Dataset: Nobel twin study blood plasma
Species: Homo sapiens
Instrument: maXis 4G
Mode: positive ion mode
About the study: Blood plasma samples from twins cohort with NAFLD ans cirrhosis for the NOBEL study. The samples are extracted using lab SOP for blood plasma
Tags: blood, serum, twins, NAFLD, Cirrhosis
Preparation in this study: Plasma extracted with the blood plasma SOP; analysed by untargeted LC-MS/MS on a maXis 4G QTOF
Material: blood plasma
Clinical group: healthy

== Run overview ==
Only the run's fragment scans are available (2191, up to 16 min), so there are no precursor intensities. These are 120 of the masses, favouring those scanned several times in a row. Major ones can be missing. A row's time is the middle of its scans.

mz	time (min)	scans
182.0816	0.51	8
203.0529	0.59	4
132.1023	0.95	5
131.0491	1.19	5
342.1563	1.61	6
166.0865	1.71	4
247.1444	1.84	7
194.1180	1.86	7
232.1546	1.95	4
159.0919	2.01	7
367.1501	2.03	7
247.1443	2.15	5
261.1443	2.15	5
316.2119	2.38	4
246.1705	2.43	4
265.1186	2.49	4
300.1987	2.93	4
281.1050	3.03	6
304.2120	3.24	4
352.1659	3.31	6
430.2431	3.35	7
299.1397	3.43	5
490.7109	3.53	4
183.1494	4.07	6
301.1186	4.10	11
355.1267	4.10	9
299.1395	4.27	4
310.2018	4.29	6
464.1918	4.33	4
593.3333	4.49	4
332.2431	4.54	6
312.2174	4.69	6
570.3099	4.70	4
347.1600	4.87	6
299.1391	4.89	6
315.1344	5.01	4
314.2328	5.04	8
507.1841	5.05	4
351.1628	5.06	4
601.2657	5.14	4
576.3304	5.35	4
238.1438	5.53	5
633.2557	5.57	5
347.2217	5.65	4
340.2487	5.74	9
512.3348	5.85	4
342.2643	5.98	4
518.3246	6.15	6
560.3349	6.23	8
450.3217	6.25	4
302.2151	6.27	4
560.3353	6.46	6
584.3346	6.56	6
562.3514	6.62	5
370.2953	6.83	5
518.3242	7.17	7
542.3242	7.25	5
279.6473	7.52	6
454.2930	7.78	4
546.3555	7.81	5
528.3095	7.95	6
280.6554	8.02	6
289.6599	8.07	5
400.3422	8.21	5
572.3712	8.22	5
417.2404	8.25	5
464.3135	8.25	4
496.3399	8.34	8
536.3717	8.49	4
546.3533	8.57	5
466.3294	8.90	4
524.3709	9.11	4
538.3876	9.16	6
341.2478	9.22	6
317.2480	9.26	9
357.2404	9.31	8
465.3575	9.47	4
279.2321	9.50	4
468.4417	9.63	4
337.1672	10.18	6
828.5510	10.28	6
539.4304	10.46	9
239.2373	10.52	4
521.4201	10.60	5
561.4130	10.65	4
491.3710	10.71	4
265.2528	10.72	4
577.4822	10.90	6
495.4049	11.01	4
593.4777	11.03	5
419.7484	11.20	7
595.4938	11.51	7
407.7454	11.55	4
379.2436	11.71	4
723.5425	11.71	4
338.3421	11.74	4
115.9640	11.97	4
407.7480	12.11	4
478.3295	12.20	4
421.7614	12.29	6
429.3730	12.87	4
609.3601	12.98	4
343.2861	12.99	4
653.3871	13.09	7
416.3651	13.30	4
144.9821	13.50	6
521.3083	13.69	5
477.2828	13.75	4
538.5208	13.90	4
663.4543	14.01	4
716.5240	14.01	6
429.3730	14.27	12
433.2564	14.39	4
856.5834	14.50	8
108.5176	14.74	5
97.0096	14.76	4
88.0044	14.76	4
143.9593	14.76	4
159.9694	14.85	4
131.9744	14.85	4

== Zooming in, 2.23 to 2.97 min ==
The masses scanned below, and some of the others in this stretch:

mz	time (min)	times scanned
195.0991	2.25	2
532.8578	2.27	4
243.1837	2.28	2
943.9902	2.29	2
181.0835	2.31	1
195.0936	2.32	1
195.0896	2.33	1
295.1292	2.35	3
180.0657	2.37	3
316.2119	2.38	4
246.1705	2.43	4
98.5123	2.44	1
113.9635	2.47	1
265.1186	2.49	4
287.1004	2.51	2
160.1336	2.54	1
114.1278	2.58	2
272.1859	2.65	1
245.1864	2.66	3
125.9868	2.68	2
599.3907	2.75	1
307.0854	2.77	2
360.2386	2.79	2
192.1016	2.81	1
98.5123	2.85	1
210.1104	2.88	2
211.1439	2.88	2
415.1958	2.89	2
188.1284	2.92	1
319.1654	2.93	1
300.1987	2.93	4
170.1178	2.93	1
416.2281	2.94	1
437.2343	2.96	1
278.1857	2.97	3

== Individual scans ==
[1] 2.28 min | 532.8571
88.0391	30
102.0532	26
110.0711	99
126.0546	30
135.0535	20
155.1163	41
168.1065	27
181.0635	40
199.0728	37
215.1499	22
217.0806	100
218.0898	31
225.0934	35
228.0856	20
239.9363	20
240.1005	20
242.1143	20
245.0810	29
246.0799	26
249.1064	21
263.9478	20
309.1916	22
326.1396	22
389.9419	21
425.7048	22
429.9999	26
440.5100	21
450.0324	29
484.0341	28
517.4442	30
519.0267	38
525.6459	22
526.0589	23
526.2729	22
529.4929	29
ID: Fragments with one fitting formula: 126.0546 C6H8NO2+, 110.0711 C5H8N3+, 88.0391 C3H6NO2+. Commonly read as 110.0711 (histidine immonium), though other structures fit.

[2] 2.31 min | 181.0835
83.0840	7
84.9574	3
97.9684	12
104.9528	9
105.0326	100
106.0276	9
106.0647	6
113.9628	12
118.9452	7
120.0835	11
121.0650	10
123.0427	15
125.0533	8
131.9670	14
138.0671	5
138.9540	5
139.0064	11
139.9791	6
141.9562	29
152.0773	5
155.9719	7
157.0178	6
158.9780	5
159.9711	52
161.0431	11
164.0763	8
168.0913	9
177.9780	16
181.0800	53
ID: Likely inorganic or metal-containing ion. This scan alone may not settle the call.

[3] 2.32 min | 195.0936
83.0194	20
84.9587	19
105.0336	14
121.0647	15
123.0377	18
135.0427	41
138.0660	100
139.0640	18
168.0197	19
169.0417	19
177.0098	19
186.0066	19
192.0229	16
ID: No annotation.

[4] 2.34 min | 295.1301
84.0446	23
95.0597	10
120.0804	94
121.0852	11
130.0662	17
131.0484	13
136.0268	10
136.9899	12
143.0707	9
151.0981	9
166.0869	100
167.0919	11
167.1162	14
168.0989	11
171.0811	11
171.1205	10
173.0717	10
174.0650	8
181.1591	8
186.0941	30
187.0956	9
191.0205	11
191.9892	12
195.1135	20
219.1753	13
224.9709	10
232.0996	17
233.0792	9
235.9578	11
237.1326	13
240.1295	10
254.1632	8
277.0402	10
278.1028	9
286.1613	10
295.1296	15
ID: [M+H]+ of C14H18N2O5; probably Glutamylphenylalanine, NC(CCC(=O)NC(Cc1ccccc1)C(=O)O)C(=O)O or a near isomer. This scan alone may not settle the call.
Fragment ions:
- 84.0446 = C4H6NO+
- 95.0597 = C5H7N2+
- 120.0804 = C8H10N+
- 131.0484 = C9H7O+
- 136.0268 = C6H4N2O2+•
- 143.0707 = C7H11O3+
- 166.0869 = C9H12NO2+
- 171.0811 = C12H11O+
- 173.0717 = C10H9N2O+
- 191.0205 = C9H5NO4+•
- 195.1135 = C10H15N2O2+
- 278.1028 = C14H16NO5+ (NH3 lost)
- 295.1296 = precursor
Chance of each structure for C14H18N2O5 [M+H]+:
- Glutamylphenylalanine, NC(CCC(=O)NC(Cc1ccccc1)C(=O)O)C(=O)O: 45%
- something else: 55%

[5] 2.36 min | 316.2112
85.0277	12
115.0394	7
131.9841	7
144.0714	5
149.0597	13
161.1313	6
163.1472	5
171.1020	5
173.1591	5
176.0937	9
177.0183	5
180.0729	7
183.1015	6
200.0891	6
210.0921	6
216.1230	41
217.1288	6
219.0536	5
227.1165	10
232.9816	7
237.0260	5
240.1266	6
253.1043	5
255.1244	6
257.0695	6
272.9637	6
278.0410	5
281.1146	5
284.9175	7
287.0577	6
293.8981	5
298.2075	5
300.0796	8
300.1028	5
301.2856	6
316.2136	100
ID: Best ion formula, uncertain: C16H30NO5+.

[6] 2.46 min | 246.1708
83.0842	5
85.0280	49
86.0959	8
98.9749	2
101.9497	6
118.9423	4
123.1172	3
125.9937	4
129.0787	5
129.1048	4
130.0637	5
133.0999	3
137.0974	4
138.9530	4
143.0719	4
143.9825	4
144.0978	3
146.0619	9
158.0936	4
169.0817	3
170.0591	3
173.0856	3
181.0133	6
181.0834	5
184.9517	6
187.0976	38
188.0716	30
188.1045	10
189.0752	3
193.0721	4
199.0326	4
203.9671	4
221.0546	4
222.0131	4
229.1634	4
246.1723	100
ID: Mass differences fit C3H9N to 187.0976. Fragments with one fitting formula: 123.1172 C9H15+, 86.0959 C5H12N+, 85.0280 C4H5O2+. Commonly read as 86.0959 (leucine or isoleucine immonium), though other structures fit.

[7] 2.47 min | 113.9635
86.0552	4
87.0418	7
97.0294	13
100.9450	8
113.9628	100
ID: Likely inorganic or metal-containing ion. This scan alone may not settle the call.

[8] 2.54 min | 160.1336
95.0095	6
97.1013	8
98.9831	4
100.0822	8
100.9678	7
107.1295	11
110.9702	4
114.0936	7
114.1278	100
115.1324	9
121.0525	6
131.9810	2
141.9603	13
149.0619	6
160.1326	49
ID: The ion is C8H18NO2+. This scan alone may not settle the call.
Fragment ions:
- 97.1013 = C7H13+ (CH5NO2 lost)
- 114.1278 = C7H16N+ (CH2O2 lost)
- 160.1326 = precursor

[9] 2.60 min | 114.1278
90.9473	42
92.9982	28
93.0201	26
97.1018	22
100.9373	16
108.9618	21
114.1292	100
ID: The ion is C7H16N+.

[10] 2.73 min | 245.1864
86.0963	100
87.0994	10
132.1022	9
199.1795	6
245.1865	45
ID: Ion C12H25N2O3+, likely [M+H]+ of C12H24N2O3; structure open. This scan alone may not settle the call.
Fragment ions:
- 86.0963 = C5H12N+
- 132.1022 = C6H14NO2+
- 245.1865 = precursor
Chance of each structure for C12H24N2O3 [M+H]+:
- Leucylleucine, CC(C)CC(N)C(=O)NC(CC(C)C)C(=O)O: 9%
- H-Leu-Ile-OH, CCC(C)C(NC(=O)C(N)CC(C)C)C(=O)O: 8%
- H-Ile-Leu-OH, CCC(C)C(N)C(=O)NC(CC(C)C)C(=O)O: 3%
- something else: 80%

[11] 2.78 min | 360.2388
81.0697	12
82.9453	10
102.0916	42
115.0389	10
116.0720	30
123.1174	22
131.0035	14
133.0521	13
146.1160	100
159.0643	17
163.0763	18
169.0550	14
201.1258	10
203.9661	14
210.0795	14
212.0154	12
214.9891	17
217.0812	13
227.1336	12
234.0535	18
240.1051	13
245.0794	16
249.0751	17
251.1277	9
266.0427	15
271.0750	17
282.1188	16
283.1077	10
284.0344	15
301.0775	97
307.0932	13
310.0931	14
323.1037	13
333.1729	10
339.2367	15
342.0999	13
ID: Fragments with one fitting formula: 123.1174 C9H15+, 115.0389 C5H7O3+, 102.0916 C5H12NO+, 81.0697 C6H9+.

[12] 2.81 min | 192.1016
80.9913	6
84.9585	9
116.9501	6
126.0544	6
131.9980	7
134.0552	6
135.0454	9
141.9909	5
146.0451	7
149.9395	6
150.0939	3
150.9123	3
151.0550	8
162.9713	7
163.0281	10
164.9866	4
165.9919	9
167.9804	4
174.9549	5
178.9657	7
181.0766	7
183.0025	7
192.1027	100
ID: Best ion formula, uncertain: C11H14NO2+. This scan alone may not settle the call.

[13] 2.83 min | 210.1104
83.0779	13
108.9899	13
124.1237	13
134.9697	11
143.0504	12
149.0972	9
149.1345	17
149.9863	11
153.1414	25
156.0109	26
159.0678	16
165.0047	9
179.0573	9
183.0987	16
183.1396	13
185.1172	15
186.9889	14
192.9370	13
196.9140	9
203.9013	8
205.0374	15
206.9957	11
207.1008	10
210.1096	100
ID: The ion is C9H17NNaO3+. This ion alone may not settle the call. Much of the strong signal is not assigned to this ion.

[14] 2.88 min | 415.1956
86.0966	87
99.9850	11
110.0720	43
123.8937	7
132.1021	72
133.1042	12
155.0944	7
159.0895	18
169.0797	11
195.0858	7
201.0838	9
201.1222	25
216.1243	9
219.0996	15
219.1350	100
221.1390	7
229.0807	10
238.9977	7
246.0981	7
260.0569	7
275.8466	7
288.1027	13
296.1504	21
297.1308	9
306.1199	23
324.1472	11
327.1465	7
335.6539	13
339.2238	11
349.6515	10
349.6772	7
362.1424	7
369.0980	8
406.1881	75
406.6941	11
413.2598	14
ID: Fragments with one fitting formula: 132.1021 C6H14NO2+, 86.0966 C5H12N+. Commonly read as 86.0966 (leucine or isoleucine immonium), though other structures fit.

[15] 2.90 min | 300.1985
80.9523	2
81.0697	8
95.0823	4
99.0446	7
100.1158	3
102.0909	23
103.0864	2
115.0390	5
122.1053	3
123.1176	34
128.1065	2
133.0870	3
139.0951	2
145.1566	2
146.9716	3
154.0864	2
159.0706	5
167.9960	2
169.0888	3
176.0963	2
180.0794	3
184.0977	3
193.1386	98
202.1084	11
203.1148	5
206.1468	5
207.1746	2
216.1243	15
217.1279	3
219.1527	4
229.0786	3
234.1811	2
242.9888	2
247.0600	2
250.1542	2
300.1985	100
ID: Fragments with one fitting formula: 99.0446 C5H7O2+, 81.0697 C6H9+.

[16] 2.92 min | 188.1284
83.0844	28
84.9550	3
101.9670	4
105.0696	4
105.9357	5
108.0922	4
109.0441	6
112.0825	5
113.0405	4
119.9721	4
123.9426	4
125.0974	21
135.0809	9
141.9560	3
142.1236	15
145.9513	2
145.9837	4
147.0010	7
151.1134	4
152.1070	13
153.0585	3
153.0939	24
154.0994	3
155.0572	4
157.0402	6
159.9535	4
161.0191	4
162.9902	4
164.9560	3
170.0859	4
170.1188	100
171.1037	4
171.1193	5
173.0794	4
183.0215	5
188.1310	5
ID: The ion is C9H18NO3+. This scan alone may not settle the call.

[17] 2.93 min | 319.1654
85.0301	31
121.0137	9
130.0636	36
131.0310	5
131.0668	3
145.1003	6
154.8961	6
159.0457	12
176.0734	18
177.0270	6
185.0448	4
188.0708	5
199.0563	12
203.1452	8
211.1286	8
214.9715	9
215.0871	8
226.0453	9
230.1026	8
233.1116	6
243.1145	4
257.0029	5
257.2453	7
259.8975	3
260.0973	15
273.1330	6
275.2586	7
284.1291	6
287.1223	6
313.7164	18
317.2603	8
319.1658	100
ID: Best ion formula, uncertain: C17H23N2O4+. This scan alone may not settle the call.

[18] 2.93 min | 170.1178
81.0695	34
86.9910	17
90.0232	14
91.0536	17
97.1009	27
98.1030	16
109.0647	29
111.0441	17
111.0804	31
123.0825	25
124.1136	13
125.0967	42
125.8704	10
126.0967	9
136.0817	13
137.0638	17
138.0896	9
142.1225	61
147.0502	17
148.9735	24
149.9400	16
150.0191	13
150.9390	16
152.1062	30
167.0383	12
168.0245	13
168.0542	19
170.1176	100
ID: Ion C9H16NO2+, likely [M+H]+ of C9H15NO2; structure open.
Fragment ions:
- 81.0695 = C6H9+ (C3H7NO2 lost)
- 91.0536 = C7H7+
- 97.1009 = C7H13+ (C2H3NO2 lost)
- 109.0647 = C7H9O+ (C2H7NO lost)
- 111.0441 = C6H7O2+ (C3H9N lost)
- 111.0804 = C7H11O+ (C2H5NO lost)
- 125.0967 = C8H13O+ (CH3NO lost)
- 142.1225 = C8H16NO+ (CO lost)
- 152.1062 = C9H14NO+ (H2O lost)
- 170.1176 = precursor
Chance of each structure for C9H15NO2 [M+H]+:
- Piperidione, CCC1(CC)C(=O)CCNC1=O: 46%
- N-[(Z)-(5,5-dimethyloxan-2-ylidene)methyl]formamide, CC1(C)CCC(=CNC=O)OC1: 5%
- something else: 49%

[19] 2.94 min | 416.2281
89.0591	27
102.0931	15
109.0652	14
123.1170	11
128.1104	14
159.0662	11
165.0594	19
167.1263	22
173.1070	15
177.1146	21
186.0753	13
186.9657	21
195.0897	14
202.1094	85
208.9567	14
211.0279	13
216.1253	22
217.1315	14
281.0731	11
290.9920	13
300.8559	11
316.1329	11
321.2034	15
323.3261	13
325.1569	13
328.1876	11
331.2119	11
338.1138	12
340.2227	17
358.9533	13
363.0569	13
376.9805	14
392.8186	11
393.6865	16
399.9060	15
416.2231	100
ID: Fragments with one fitting formula: 173.1070 C11H13N2+, 159.0662 C8H7N4+, 123.1170 C9H15+, 109.0652 C7H9O+.

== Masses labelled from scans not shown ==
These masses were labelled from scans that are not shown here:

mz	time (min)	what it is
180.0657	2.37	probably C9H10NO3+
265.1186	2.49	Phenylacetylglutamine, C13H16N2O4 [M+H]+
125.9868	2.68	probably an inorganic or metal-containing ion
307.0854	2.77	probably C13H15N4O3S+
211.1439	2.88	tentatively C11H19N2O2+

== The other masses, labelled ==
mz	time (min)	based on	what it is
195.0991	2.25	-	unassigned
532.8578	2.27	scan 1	unassigned
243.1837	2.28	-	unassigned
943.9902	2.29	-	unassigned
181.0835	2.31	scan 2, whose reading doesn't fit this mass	unassigned
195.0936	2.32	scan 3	unassigned
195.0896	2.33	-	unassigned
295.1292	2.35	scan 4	likely Glutamylphenylalanine or an isomer, C14H18N2O5 [M+H]+
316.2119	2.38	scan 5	tentatively C16H30NO5+
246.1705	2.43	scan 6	unassigned
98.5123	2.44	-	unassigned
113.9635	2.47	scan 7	probably an inorganic or metal-containing ion
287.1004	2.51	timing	probably [M+Na]+ of the molecule that gives 265.1186 (Phenylacetylglutamine)
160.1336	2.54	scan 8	probably C8H18NO2+
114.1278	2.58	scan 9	probably C7H16N+
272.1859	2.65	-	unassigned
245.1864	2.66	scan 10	probably C12H24N2O3 [M+H]+
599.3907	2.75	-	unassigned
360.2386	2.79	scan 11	unassigned
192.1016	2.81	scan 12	tentatively C11H14NO2+
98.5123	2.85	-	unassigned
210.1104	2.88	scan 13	probably C9H17NNaO3+ (the spectrum may be mixed)
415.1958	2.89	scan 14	unassigned
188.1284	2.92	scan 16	probably C9H18NO3+
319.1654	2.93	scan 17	tentatively C17H23N2O4+
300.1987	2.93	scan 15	unassigned
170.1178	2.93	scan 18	probably C9H15NO2 [M+H]+
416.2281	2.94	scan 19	unassigned
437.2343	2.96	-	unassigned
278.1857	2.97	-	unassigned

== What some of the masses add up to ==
- At 2.49 min, 2 masses probably come from one molecule, Phenylacetylglutamine (C13H16N2O4): 265.1186 [M+H]+ and 287.1004 [M+Na]+.